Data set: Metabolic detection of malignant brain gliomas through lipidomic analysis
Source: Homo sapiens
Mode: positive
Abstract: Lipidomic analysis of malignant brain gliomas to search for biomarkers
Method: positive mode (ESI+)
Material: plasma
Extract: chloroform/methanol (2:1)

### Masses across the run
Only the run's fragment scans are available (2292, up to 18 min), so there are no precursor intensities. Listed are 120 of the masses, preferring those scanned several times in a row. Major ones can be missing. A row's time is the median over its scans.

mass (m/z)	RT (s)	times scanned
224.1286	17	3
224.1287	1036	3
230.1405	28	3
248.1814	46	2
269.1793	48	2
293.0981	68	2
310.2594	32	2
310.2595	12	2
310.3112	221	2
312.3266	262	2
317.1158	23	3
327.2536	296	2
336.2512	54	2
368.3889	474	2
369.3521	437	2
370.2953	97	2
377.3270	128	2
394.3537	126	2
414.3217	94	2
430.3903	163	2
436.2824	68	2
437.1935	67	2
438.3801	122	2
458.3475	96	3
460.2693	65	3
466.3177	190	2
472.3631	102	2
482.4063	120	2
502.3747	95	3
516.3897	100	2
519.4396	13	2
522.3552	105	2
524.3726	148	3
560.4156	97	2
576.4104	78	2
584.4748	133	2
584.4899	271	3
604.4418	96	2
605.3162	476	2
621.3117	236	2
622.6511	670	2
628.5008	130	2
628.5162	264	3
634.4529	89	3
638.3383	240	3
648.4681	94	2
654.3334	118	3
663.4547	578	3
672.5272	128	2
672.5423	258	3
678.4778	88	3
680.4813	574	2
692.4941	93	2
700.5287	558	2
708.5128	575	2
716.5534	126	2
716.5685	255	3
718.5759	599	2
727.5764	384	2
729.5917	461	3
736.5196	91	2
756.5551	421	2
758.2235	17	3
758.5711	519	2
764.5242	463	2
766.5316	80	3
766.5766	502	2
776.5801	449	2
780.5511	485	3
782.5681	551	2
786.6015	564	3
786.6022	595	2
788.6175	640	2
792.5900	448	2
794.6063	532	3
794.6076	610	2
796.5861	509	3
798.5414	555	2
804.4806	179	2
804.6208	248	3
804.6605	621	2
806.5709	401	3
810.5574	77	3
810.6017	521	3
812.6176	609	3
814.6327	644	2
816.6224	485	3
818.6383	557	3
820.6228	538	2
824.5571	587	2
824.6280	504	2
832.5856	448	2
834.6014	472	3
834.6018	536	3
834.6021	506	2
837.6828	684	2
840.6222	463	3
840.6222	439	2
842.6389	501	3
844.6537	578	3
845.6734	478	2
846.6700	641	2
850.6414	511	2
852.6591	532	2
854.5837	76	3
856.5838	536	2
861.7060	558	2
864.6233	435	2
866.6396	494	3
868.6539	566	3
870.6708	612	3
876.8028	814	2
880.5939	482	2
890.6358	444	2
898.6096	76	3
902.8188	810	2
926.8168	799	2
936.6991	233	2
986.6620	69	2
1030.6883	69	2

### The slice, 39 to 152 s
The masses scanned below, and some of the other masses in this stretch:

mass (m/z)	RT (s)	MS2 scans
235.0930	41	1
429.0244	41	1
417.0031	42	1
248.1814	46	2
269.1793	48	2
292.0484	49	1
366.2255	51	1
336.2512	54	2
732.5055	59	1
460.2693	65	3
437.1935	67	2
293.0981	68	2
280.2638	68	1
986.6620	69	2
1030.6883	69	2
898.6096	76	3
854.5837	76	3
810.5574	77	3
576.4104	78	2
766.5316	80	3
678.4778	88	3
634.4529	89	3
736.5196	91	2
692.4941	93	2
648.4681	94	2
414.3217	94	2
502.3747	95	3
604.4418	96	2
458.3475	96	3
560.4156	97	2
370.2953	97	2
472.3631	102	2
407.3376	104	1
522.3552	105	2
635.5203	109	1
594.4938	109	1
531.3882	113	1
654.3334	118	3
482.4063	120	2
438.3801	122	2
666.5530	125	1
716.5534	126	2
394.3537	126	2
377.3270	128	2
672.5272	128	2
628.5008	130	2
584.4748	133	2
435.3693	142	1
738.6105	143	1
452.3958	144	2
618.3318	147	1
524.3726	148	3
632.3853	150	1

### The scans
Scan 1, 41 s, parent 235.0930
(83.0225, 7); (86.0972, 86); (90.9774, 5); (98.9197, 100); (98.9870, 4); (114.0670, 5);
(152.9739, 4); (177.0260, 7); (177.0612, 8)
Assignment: Ion formula probably C8H15N2O6+. Another ion of the same compound would help confirm this. Some main peaks are unassigned, so the spectrum may be mixed.

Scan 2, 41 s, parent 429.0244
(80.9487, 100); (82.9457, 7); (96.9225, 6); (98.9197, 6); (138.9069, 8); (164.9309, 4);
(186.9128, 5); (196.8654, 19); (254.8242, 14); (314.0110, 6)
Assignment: Likely inorganic or metal-containing ion.

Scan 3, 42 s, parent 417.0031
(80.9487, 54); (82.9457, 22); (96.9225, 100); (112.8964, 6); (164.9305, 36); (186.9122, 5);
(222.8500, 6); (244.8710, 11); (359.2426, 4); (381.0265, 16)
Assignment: Likely inorganic or metal-containing ion.

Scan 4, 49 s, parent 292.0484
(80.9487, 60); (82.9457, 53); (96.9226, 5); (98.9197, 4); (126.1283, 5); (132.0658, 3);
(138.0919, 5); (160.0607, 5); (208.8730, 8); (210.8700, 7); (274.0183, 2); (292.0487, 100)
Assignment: Fragments with one fitting formula: 138.0919 C8H12NO+, 132.0658 C5H10NO3+.

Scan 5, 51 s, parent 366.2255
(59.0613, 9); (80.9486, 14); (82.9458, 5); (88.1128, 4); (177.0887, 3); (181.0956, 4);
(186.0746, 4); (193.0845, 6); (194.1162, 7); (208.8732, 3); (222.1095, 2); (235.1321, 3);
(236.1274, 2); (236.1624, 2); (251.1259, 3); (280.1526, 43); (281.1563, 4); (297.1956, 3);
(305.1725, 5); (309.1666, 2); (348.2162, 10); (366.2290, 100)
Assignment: Mass differences fit H2O to 348.2162. Fragments with one fitting formula: 88.1128 C5H14N+, 59.0613 C2H7N2+.

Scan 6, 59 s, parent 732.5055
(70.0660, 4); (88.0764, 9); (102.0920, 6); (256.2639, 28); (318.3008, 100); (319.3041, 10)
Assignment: Formula candidates: C42H70NO9+, score 0.73. The first would be C42H69NO9 as [M+H]+. Under C42H70NO9+: peaks explained: 318.3008 C18H40NO3+, 256.2639 C16H34NO+, 102.0920 C5H12NO+, 88.0764 C4H10NO+, 70.0660 C4H8N+.

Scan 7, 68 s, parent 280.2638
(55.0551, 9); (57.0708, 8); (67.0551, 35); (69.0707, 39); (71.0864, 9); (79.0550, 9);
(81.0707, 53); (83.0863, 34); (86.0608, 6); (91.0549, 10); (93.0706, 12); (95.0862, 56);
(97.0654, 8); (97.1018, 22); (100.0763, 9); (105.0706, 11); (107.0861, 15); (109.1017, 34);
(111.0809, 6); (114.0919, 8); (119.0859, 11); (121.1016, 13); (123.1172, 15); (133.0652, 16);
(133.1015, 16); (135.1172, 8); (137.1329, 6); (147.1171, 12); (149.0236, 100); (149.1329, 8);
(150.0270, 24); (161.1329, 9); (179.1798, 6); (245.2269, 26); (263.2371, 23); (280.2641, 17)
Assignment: The ion is C18H34NO+.
Peaks: 280.2641 = precursor; 245.2269 = C18H29+ (H2O + NH3 lost); 179.1798 = C13H23+; 149.1329 = C11H17+; 147.1171 = C11H15+; 137.1329 = C10H17+; 135.1172 = C10H15+; 133.1015 = C10H13+; 123.1172 = C9H15+; 121.1016 = C9H13+; 119.0859 = C9H11+; 114.0919 = C6H12NO+; 111.0809 = C7H11O+; 109.1017 = C8H13+; 107.0861 = C8H11+; 105.0706 = C8H9+; 100.0763 = C5H10NO+; 97.1018 = C7H13+; 97.0654 = C6H9O+; 95.0862 = C7H11+; 93.0706 = C7H9+; 91.0549 = C7H7+; 86.0608 = C4H8NO+; 83.0863 = C6H11+; 81.0707 = C6H9+; 79.0550 = C6H7+; 71.0864 = C5H11+; 69.0707 = C5H9+; 67.0551 = C5H7+; 57.0708 = C4H9+; 55.0551 = C4H7+

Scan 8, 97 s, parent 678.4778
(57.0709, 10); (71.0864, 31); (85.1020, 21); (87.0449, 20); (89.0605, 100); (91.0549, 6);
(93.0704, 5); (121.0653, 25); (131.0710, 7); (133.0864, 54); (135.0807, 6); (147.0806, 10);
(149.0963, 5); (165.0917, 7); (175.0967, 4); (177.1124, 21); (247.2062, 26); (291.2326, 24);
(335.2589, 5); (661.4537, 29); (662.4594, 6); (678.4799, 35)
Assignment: Likely formula C35H64O11 ([M+NH4]+, ion C35H68NO11+).
Structure candidates for C35H64O11 [M+NH4]+, most likely first: 29% CCCCCCCCCc1ccc(OCCOCCOCCOCCOCCOCCOCCOCCOCCOCCO)cc1; 14% CCCCCCC(C)(C)c1ccc(OCCOCCOCCOCCOCCOCCOCCOCCOCCOCCO)cc1; 6% CC(C)C(C)CC(C)(C)c1ccc(OCCOCCOCCOCCOCCOCCOCCOCCOCCOCCO)cc1; 3% CC(C)CCCCCCc1ccc(OCCOCCOCCOCCOCCOCCOCCOCCOCCOCCO)cc1; 48% other
Peaks: 678.4799 = precursor; 661.4537 = C35H65O11+ (NH3 lost); 335.2589 = C21H35O3+; 291.2326 = C19H31O2+; 247.2062 = C17H27O+; 177.1124 = C8H17O4+; 175.0967 = C8H15O4+; 165.0917 = C10H13O2+; 149.0963 = C10H13O+; 147.0806 = C10H11O+; 135.0807 = C9H11O+; 133.0864 = C6H13O3+; 131.0710 = C6H11O3+; 121.0653 = C8H9O+; 93.0704 = C7H9+; 91.0549 = C7H7+; 89.0605 = C4H9O2+; 87.0449 = C4H7O2+; 85.1020 = C6H13+; 71.0864 = C5H11+; 57.0709 = C4H9+

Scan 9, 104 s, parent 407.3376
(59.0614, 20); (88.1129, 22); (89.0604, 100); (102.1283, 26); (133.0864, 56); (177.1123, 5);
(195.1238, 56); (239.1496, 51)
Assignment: [M+H]+ of C22H46O6; probably Laureth-5, CCCCCCCCCCCCOCCOCCOCCOCCOCCO or a near isomer. Class: Organooxygen compounds.
Peaks: 239.1496 = C10H23O6+; 195.1238 = C8H19O5+

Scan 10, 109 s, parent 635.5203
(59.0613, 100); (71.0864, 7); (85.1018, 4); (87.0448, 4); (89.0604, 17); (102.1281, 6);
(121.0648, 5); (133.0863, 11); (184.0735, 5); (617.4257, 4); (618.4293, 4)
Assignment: Fragments with one fitting formula: 102.1281 C6H16N+, 89.0604 C4H9O2+, 71.0864 C5H11+, 59.0613 C2H7N2+. Possible markers: 89.0604 (polyethylene glycol unit).

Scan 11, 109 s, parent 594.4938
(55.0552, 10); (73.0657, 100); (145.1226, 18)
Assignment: Ion formula probably C32H68NO8+.
Structure candidates for C32H64O8 [M+NH4]+, most likely first: 32% 1,6,11,16,21,26,31,36-octaoxacyclotetracontane, C1CCOCCCCOCCCCOCCCCOCCCCOCCCCOCCCCOCCCCOC1; 68% other
Peaks: 145.1226 = C8H17O2+; 73.0657 = C4H9O+; 55.0552 = C4H7+

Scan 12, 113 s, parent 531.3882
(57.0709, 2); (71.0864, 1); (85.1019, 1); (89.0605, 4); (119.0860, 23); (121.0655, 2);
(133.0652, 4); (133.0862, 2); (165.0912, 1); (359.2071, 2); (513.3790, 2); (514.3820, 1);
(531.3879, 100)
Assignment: Likely formula C27H56O8 ([M+Na]+, ion C27H56NaO8+). Another ion of the same compound would help confirm this.
Peaks: 531.3879 = precursor; 513.3790 = C27H54NaO7+ (H2O lost); 359.2071 = C16H32NaO7+; 165.0912 = C10H13O2+; 133.0652 = C9H9O+; 121.0655 = C8H9O+; 119.0860 = C9H11+; 85.1019 = C6H13+; 71.0864 = C5H11+; 57.0709 = C4H9+

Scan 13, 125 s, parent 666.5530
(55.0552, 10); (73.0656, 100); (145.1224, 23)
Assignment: Fragments with one fitting formula: 73.0656 C4H9O+, 55.0552 C4H7+.

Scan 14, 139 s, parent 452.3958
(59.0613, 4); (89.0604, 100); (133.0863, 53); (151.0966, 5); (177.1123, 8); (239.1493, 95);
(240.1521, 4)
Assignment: [M+NH4]+ of C24H50O6; probably CCCCCCCCCCCCCCOCCOCCOCCOCCOCCO or a near isomer. Class: Organooxygen compounds.
Peaks: 239.1493 = C10H23O6+; 151.0966 = C6H15O4+

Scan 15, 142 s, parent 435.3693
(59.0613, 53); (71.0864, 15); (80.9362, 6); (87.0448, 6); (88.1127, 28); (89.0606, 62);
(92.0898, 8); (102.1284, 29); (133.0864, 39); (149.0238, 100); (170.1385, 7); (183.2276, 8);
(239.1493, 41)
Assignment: Elutes with scan 14, and the two masses fit one molecule, C24H50O6, as [M+NH4]+ there and [M+H]+ here. The ion is then C24H51O6+.

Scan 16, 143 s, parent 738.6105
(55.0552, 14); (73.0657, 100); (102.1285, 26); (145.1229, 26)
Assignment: Fragments with one fitting formula: 145.1229 C8H17O2+, 102.1285 C6H16N+, 73.0657 C4H9O+. Formula candidates: C40H84NO10+, score 0.47.

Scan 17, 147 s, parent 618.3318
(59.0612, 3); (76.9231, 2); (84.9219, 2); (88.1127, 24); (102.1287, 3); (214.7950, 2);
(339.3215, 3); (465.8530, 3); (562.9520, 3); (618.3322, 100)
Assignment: Fragments with one fitting formula: 102.1287 C6H16N+, 88.1127 C5H14N+, 59.0612 C2H7N2+.

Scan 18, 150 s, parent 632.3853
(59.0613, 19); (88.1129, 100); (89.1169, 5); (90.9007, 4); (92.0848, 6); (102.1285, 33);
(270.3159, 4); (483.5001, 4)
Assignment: Fragments with one fitting formula: 102.1285 C6H16N+, 88.1129 C5H14N+, 59.0613 C2H7N2+.

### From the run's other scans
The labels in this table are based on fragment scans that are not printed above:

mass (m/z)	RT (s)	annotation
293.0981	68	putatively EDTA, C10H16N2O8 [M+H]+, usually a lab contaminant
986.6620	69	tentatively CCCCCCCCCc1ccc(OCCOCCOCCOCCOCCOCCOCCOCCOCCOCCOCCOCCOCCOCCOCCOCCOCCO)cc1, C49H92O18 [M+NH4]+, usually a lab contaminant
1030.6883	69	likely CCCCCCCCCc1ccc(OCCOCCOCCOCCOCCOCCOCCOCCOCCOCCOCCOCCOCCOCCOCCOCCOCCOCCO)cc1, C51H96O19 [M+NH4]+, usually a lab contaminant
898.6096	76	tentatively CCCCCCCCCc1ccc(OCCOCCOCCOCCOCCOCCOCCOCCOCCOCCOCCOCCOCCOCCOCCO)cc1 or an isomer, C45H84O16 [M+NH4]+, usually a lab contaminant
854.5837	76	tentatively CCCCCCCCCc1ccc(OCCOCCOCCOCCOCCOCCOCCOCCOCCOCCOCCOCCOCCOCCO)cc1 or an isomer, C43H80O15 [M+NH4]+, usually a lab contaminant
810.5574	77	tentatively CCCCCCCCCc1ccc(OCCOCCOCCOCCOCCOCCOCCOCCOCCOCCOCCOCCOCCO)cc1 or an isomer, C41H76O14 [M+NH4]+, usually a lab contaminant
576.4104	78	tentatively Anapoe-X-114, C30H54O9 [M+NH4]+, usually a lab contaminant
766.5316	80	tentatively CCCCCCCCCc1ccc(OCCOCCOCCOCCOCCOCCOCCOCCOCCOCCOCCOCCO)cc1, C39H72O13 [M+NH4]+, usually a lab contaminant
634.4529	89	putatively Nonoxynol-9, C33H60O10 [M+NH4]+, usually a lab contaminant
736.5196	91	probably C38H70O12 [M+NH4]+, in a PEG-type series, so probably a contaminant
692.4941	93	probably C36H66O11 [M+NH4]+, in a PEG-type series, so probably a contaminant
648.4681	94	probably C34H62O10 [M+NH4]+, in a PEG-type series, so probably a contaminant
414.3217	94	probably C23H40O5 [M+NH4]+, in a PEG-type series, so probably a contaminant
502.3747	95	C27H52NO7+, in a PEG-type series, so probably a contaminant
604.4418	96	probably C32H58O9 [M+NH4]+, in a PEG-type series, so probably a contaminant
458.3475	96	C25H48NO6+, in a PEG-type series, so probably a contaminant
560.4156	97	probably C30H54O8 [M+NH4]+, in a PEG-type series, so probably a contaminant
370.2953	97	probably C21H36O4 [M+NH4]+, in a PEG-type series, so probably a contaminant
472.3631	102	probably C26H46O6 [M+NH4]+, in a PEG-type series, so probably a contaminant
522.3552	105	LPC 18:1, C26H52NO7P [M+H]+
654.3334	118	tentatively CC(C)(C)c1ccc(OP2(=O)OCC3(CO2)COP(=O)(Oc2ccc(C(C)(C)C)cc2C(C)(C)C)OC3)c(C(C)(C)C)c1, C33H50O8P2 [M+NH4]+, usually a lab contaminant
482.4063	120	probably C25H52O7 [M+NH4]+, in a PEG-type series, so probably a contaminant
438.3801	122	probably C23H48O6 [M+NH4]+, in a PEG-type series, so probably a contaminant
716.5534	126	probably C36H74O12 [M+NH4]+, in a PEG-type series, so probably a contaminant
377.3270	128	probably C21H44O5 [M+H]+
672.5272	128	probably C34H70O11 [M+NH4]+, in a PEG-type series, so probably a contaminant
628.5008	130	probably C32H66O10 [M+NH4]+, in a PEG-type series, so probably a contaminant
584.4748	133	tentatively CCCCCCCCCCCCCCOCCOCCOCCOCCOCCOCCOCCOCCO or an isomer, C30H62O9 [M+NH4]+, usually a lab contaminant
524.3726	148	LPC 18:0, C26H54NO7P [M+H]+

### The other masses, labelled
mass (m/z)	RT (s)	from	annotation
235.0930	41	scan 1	tentatively C8H15N2O6+ (the spectrum may be mixed)
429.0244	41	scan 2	probably an inorganic or metal-containing ion
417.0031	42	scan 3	probably an inorganic or metal-containing ion
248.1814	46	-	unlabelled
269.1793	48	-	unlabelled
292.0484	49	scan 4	unlabelled
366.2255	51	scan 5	unlabelled
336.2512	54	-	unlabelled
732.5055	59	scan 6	unlabelled
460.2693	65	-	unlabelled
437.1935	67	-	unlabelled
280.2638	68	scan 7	C18H34NO+
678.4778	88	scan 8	probably C35H64O11 [M+NH4]+, in a PEG-type series, so probably a contaminant
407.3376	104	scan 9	likely Laureth-5 or an isomer, C22H46O6 [M+H]+, usually a lab contaminant
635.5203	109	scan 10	unlabelled
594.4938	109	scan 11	tentatively C32H68NO8+
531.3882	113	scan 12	probably C27H56O8 [M+Na]+
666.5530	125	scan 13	unlabelled
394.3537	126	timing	probably [M+NH4]+ of the molecule that gives 377.3270 (C21H44O5)
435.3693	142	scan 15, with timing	probably [M+H]+ of the molecule that gives 452.3958 (likely CCCCCCCCCCCCCCOCCOCCOCCOCCOCCO or an isomer), usually a lab contaminant
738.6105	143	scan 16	unlabelled
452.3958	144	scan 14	likely CCCCCCCCCCCCCCOCCOCCOCCOCCOCCO or an isomer, C24H50O6 [M+NH4]+, usually a lab contaminant
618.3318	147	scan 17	unlabelled
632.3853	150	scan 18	unlabelled

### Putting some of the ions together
- At 128 s, 2 masses probably come from one molecule, C21H44O5: 377.3270 [M+H]+ and 394.3537 [M+NH4]+.
- At 144 s, 2 masses probably come from one molecule, likely CCCCCCCCCCCCCCOCCOCCOCCOCCOCCO or an isomer (C24H50O6), usually a lab contaminant: 452.3958 [M+NH4]+ and 435.3693 [M+H]+.